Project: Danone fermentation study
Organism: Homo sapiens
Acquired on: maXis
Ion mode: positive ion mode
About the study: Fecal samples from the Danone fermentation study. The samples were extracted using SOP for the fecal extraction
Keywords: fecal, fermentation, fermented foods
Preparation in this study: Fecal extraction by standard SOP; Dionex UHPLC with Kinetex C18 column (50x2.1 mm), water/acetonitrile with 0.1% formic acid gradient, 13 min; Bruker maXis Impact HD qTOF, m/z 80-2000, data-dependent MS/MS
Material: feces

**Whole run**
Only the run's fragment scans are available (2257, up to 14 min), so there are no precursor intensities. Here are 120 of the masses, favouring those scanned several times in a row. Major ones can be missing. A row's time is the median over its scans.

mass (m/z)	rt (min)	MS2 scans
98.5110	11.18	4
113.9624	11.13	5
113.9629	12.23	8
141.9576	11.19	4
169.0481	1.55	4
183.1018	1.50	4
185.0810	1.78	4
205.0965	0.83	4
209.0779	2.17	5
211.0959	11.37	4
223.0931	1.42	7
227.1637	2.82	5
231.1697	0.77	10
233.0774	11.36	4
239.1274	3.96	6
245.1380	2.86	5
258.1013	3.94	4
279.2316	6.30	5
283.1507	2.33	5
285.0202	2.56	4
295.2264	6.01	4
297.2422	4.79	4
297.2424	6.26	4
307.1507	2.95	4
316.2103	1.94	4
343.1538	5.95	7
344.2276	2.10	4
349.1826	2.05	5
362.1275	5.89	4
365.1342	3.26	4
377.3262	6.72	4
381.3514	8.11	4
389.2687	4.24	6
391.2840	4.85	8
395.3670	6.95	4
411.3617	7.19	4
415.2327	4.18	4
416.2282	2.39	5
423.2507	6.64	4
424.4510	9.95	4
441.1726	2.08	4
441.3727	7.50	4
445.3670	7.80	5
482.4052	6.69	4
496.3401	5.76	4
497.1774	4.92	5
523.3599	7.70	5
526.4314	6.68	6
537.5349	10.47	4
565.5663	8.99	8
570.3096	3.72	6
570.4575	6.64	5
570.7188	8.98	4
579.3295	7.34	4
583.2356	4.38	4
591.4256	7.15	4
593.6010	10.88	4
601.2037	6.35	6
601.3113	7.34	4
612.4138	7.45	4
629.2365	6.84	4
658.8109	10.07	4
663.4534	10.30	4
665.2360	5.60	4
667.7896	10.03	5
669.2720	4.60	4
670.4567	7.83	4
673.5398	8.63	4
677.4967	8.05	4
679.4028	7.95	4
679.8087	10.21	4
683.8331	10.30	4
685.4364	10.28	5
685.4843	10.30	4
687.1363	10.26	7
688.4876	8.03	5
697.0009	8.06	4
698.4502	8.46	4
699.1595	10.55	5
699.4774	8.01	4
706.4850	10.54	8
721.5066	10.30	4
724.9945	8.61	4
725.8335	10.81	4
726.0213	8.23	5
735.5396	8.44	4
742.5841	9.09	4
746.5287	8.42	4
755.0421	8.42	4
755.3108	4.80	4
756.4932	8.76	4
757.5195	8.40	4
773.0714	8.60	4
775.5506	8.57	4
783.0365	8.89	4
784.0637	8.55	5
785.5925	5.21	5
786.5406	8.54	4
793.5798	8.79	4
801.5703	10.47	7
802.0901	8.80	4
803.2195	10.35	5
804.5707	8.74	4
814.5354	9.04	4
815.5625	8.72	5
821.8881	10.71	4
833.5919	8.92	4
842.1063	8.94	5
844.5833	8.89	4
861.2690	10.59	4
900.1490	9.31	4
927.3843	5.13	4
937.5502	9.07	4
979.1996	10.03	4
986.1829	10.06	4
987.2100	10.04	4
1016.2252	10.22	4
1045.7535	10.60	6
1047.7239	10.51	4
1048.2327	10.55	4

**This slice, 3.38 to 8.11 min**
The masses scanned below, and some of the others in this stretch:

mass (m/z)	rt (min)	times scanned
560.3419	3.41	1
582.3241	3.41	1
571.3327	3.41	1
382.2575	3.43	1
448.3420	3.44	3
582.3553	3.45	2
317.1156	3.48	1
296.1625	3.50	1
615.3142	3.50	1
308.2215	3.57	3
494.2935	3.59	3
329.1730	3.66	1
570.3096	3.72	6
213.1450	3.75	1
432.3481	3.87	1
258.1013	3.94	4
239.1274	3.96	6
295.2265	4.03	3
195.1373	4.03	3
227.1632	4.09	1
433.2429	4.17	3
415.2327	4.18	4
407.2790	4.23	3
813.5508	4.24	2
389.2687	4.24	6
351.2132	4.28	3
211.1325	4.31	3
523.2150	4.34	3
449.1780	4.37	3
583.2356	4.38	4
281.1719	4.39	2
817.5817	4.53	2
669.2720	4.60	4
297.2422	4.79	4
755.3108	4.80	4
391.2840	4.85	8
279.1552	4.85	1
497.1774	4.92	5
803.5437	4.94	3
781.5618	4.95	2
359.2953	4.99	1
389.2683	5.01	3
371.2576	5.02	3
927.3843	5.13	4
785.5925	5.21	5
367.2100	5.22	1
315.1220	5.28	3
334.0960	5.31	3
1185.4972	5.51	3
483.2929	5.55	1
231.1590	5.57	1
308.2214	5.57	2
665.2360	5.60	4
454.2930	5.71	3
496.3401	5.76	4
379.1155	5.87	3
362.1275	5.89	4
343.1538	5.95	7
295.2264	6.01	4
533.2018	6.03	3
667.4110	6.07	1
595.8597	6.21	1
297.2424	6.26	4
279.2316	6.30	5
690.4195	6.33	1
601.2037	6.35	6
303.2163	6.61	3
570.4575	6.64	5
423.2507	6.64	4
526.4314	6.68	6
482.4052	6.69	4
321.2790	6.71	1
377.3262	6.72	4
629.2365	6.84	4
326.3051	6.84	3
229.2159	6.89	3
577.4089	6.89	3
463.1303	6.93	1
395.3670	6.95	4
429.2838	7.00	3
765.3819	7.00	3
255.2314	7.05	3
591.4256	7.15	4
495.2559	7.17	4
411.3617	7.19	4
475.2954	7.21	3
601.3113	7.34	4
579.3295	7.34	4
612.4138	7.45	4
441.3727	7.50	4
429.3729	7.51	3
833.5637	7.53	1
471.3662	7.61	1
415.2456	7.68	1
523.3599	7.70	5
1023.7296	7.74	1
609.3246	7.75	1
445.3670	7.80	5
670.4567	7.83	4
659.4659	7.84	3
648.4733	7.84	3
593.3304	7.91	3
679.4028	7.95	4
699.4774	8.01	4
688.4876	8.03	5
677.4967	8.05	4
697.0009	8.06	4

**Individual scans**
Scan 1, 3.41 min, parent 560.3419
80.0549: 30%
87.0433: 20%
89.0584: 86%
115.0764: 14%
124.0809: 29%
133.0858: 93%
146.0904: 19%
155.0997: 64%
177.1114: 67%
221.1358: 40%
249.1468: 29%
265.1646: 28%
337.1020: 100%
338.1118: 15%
Ion formula probably C28H50NO10+. Estimated probability 0.59.
Annotated peaks: 87.0433 C4H7O2+ | 89.0584 C4H9O2+ | 133.0858 C6H13O3+ | 177.1114 C8H17O4+ | 221.1358 C10H21O5+ | 249.1468 C15H21O3+ | 265.1646 C15H23NO3+•

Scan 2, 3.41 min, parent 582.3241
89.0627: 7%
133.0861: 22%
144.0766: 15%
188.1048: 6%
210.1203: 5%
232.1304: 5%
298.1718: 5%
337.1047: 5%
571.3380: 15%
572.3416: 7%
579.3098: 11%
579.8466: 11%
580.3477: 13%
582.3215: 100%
Ion formula probably C28H49NNaO10+. This ion alone may not settle the call.

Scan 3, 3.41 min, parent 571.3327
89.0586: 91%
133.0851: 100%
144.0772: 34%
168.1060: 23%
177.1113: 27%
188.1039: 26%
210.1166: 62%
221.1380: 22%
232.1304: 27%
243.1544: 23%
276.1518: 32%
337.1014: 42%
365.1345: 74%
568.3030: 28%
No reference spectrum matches. No formula scored well. By mass alone: 133.0851 C6H13O3+, 89.0586 C4H9O2+.

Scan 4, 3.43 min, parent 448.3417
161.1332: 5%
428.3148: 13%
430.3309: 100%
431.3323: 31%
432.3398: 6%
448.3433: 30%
Composition C27H46NO4+; not identified further. A better scan would help confirm this.

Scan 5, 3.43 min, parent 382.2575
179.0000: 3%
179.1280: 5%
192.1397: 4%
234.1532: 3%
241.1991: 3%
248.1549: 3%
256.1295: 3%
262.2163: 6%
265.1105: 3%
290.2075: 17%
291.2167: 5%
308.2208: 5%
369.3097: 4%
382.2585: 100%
Ion formula probably C21H36NO5+. A better scan would help confirm this.

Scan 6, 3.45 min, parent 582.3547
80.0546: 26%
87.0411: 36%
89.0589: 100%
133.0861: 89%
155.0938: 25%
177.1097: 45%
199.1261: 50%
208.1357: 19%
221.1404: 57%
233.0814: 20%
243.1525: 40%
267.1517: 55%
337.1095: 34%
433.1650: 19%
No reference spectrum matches. No formula scored well. By mass alone: 89.0589 C4H9O2+.

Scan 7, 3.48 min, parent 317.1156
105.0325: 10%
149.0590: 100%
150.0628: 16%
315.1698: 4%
Ion C15H22ClO5+, likely [M+H]+ of C15H21ClO5; structure open. A better scan would help confirm this. Estimated probability 0.79.
Structure candidates for C15H21ClO5 [M+H]+, most likely first: 2-[2-[2-(2-chloroethoxy)ethoxy]ethoxy]ethyl benzoate, O=C(OCCOCCOCCOCCCl)c1ccccc1 (in silico): 0.10 | not listed: 0.90
Annotated peaks: 105.0325 C7H5O+ | 149.0590 C9H9O2+

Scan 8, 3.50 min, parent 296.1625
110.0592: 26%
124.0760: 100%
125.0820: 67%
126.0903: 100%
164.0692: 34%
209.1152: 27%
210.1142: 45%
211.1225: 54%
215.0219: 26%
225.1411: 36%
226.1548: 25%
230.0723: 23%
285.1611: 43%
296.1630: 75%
Ion formula probably C19H22NO2+. A better scan would help confirm this. Some main peaks are unassigned, so the spectrum may be mixed.

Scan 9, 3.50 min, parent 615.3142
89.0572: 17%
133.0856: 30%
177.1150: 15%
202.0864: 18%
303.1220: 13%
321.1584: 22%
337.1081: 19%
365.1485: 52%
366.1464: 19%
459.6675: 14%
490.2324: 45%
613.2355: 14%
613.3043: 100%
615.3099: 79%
Ion C33H44N4NaO6+, likely [M+Na]+ of C33H44N4O6; structure open. A better scan would help confirm this. Estimated probability 0.72.
Structure candidates for C33H44N4O6 [M+Na]+, most likely first: Urobilinogen, CCC1=C(C)C(Cc2[nH]c(Cc3[nH]c(CC4NC(=O)C(C)=C4CC)c(C)c3CCC(=O)O)c(CCC(=O)O)c2C)NC1=O: 0.34 | not listed: 0.66
Annotated peaks: 337.1081 C12H18N4NaO6+ | 615.3099 C33H44N4NaO6+ (precursor)

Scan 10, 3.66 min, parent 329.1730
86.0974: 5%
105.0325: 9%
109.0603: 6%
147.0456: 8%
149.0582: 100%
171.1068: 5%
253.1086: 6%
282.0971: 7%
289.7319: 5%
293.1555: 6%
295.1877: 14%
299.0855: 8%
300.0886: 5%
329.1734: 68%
Composition C20H25O4+; not identified further. A better scan would help confirm this. Estimated probability 0.95.
Annotated peaks: 105.0325 C7H5O+ | 149.0582 C9H9O2+

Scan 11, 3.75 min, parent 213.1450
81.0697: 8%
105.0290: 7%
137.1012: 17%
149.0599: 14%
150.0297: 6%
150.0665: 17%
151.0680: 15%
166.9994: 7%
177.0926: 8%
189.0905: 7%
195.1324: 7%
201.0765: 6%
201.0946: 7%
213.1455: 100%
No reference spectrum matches. No formula scored well. Mass differences fit H2O to 195.1324.

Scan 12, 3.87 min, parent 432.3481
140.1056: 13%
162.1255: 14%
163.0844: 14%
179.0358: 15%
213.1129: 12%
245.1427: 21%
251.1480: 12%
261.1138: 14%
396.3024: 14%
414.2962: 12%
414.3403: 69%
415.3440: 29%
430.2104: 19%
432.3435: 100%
Ion formula probably C27H46NO3+.

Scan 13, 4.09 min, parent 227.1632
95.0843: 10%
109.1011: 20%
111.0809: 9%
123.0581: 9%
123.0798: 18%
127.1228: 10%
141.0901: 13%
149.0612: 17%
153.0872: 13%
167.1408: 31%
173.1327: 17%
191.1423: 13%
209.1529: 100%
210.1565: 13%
Ion formula probably C13H23O3+. Estimated probability 0.83.
Annotated peaks: 95.0843 C7H11+ | 109.1011 C8H13+ | 123.0798 C8H11O+ | 141.0901 C8H13O2+ loss of C5H10O | 191.1423 C13H19O+ loss of 2 H2O | 209.1529 C13H21O2+ loss of H2O

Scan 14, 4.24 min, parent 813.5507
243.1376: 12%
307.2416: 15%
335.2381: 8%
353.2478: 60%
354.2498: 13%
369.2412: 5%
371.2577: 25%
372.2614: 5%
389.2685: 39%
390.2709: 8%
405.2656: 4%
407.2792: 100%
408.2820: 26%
Ion formula probably C48H77O10+. A better scan would help confirm this.

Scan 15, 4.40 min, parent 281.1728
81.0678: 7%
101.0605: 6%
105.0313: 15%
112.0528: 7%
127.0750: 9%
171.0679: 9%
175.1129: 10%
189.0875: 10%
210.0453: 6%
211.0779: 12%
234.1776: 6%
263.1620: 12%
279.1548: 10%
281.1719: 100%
Ion formula probably C14H26NaO4+. A better scan would help confirm this.

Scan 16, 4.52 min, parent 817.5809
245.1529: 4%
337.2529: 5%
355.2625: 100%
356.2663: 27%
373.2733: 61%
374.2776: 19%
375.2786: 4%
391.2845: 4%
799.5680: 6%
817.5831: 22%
Composition C48H81O10+; not identified further.

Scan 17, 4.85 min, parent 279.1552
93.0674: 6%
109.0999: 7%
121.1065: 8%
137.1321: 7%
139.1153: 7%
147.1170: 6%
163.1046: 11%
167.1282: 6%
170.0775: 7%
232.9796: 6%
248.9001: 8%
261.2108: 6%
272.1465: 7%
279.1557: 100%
Ion formula probably C14H24NaO4+. A better scan would help confirm this.

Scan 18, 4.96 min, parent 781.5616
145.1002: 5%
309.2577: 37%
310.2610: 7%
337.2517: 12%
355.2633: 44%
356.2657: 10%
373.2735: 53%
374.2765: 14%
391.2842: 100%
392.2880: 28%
Composition C48H77O8+; not identified further. A better scan would help confirm this.

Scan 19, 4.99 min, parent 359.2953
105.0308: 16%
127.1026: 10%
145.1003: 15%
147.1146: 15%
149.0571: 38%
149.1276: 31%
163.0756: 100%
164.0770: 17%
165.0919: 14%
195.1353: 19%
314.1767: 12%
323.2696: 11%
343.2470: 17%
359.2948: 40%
Composition C24H39O2+; not identified further. A better scan would help confirm this.

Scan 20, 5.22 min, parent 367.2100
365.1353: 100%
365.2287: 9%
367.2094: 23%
Ion formula probably C20H31O6+. This ion alone may not settle the call. Some main peaks are unassigned, so the spectrum may be mixed.

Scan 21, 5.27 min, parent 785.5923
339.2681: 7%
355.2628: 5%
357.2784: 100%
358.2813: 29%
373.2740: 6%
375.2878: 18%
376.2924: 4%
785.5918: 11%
Composition C48H81O8+; not identified further. A better scan would help confirm this.

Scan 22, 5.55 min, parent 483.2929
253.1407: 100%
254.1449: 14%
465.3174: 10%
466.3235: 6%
Ion formula probably C24H44NaO8+. This ion alone may not settle the call. Estimated probability 0.68.
Annotated peaks: 253.1407 C14H21O4+

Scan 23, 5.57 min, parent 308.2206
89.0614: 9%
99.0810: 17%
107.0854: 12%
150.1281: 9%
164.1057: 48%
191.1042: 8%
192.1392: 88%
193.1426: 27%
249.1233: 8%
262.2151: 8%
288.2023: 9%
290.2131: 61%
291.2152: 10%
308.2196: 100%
Composition C18H30NO3+; not identified further. A better scan would help confirm this.

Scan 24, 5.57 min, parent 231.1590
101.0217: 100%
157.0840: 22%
Tentatively Dibutyl succinate, CCCCOC(=O)CCC(=O)OCCCC (C12H22O4, [M+H]+). A better scan would help confirm this. Estimated probability 0.69.
Structure candidates for C12H22O4 [M+H]+, most likely first: Dibutyl succinate, CCCCOC(=O)CCC(=O)OCCCC: 0.69 | Diisobutyl succinate, CC(C)COC(=O)CCC(=O)OCC(C)C: 0.04 | not listed: 0.27
Annotated peaks: 101.0217 C4H5O3+ | 157.0840 C8H13O3+ loss of C4H10O

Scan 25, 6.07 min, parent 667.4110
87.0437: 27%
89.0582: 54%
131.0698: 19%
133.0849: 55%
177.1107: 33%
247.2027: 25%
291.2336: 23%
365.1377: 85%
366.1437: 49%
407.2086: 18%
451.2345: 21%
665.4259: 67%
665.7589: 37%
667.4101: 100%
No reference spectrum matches. No formula scored well. By mass alone: 133.0849 C6H13O3+, 131.0698 C6H11O3+, 87.0437 C4H7O2+.

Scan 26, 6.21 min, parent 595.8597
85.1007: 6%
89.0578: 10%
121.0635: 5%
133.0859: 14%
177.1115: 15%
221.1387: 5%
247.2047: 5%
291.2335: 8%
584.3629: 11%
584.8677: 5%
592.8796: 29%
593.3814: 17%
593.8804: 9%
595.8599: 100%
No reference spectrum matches. No formula scored well. By mass alone: 85.1007 C6H13+.

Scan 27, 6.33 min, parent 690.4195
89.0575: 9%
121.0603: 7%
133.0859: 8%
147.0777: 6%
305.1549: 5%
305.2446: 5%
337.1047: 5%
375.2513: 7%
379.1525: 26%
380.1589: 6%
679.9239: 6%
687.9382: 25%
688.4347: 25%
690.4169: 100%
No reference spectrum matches. No formula scored well.

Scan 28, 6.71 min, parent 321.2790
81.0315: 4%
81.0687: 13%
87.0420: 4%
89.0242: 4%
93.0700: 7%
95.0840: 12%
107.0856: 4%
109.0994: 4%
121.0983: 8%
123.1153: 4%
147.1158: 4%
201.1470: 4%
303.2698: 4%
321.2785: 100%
Composition C21H37O2+; not identified further. A better scan would help confirm this.

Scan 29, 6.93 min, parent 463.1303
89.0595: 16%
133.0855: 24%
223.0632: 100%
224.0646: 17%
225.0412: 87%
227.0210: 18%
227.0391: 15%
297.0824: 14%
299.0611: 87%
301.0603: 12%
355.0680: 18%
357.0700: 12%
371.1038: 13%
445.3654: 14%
Reads as siloxane background ion. Estimated probability 0.83.

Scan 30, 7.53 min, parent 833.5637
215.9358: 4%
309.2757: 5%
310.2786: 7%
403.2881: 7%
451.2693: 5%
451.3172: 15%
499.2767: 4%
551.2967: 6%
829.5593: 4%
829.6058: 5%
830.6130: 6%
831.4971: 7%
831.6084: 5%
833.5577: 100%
Ion formula probably C42H82NaO14+. This ion alone may not settle the call.

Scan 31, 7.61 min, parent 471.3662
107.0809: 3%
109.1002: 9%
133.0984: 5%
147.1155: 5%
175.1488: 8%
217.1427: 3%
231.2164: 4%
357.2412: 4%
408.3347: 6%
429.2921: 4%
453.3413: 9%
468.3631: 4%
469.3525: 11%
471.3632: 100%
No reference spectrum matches. No formula scored well. By mass alone: 147.1155 C11H15+, 109.1002 C8H13+, 107.0809 C3H11N2O2+.

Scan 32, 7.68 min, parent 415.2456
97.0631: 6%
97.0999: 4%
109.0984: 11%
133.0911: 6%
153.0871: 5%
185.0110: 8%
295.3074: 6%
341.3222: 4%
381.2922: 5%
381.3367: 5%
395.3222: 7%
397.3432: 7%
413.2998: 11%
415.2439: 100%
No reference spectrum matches. No formula scored well. By mass alone: 97.0999 C7H13+.

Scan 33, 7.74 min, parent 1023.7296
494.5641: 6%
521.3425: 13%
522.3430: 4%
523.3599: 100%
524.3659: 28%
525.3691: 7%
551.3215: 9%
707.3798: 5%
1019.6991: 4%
Ion formula probably C56H104NaO14+. Some main peaks are unassigned, so the spectrum may be mixed.

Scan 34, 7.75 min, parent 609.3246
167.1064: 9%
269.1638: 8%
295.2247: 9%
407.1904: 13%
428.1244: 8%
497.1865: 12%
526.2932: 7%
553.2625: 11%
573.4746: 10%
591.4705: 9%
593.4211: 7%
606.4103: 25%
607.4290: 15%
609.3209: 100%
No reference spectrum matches. No formula scored well. By mass alone: 167.1064 C10H15O2+.

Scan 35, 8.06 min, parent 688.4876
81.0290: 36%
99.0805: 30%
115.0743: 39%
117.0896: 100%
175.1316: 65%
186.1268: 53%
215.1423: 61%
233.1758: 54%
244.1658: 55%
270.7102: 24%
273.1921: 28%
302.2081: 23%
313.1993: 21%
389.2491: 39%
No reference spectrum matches. No formula scored well. By mass alone: 99.0805 C6H11O+.

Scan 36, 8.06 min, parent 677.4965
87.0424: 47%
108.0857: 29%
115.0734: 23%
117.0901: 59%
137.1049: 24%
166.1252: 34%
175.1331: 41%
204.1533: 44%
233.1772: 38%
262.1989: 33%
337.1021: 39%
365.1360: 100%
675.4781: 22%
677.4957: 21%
Ion formula probably C40H69O8+. A better scan would help confirm this.

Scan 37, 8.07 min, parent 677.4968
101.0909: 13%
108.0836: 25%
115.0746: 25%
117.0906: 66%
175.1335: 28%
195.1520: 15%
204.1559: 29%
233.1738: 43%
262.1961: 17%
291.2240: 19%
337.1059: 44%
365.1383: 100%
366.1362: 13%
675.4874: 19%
Ion formula probably C40H69O8+. A better scan would help confirm this.

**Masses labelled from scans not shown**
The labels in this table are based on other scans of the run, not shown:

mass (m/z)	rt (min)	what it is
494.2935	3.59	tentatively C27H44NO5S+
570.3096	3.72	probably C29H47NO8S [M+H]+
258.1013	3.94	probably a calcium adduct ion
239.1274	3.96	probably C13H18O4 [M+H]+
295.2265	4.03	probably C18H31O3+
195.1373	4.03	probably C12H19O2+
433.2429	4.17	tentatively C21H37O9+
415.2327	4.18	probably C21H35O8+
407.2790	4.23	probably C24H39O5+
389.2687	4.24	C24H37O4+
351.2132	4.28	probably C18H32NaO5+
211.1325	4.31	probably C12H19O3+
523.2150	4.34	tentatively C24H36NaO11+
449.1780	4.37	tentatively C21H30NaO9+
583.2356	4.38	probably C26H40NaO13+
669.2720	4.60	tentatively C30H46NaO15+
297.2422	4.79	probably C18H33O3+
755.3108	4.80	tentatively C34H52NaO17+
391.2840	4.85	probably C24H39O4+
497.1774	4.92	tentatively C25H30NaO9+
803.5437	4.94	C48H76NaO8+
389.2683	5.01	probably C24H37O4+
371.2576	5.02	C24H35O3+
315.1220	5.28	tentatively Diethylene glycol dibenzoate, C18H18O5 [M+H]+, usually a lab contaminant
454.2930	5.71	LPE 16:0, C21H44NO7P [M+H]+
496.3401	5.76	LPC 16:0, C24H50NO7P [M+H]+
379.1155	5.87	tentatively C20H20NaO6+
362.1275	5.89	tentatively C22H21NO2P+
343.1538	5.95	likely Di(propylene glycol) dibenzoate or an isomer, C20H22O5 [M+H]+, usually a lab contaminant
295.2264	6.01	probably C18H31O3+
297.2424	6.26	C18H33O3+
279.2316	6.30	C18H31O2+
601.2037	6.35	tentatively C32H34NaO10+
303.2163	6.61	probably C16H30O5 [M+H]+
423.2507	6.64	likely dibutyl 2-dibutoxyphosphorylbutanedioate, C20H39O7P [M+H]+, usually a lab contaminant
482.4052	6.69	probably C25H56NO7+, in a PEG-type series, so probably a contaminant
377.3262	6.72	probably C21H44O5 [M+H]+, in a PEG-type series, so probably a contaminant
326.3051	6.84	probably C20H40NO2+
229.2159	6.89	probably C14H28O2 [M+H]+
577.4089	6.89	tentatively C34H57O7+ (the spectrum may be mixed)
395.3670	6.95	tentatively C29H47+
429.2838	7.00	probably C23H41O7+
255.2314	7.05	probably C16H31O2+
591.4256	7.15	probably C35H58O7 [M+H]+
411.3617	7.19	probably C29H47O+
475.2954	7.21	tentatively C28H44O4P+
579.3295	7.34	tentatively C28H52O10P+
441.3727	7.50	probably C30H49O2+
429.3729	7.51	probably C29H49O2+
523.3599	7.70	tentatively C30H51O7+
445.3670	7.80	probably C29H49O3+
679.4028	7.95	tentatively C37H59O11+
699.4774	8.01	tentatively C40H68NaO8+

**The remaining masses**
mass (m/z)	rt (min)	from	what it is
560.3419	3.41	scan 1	tentatively C28H50NO10+, in a PEG-type series, so probably a contaminant
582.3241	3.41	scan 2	tentatively C28H49NNaO10+
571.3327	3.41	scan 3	unknown
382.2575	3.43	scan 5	tentatively C21H36NO5+
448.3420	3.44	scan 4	probably C27H46NO4+
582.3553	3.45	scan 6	unknown
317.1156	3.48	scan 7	probably C15H21ClO5 [M+H]+
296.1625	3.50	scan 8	tentatively C19H22NO2+ (the spectrum may be mixed)
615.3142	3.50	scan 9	probably C33H44N4O6 [M+Na]+
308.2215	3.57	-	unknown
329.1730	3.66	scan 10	probably C20H25O4+
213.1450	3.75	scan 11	unknown
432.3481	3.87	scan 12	tentatively C27H46NO3+
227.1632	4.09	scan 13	tentatively C13H23O3+
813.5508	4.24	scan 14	tentatively C48H77O10+
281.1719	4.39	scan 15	tentatively C14H26NaO4+
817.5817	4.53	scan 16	probably C48H81O10+
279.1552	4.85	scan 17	tentatively C14H24NaO4+
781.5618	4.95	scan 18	probably C48H77O8+
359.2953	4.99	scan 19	probably C24H39O2+
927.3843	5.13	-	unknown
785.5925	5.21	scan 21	probably C48H81O8+
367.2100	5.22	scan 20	tentatively C20H31O6+ (the spectrum may be mixed)
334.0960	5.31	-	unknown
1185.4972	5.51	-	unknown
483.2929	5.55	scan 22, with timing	probably [2M+Na]+ of the molecule that gives 231.1590 (tentatively Dibutyl succinate), usually a lab contaminant
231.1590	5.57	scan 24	tentatively Dibutyl succinate, C12H22O4 [M+H]+, usually a lab contaminant
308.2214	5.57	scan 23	probably C18H30NO3+
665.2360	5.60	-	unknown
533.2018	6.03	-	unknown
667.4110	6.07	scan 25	unknown
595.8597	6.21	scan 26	unknown
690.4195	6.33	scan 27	unknown
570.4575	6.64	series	probably a PEG-type polymer or detergent, in a series with steps of C2H4O
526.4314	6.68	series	probably a PEG-type polymer or detergent, in a series with steps of C2H4O
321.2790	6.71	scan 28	probably C21H37O2+
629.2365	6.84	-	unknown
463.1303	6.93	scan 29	probably a siloxane background ion
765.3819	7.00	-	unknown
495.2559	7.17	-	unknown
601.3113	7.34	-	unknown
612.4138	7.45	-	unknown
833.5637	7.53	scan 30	tentatively C42H82NaO14+
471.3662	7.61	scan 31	unknown
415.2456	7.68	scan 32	unknown
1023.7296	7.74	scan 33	tentatively C56H104NaO14+ (the spectrum may be mixed)
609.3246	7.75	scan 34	unknown
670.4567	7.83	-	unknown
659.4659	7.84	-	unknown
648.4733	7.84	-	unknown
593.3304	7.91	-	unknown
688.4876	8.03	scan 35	unknown
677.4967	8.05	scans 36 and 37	tentatively C40H69O8+
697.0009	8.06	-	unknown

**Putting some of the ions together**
- At 5.57 min, 2 masses probably come from one molecule, tentatively Dibutyl succinate (C12H22O4), usually a lab contaminant: 231.1590 [M+H]+ and 483.2929 [2M+Na]+.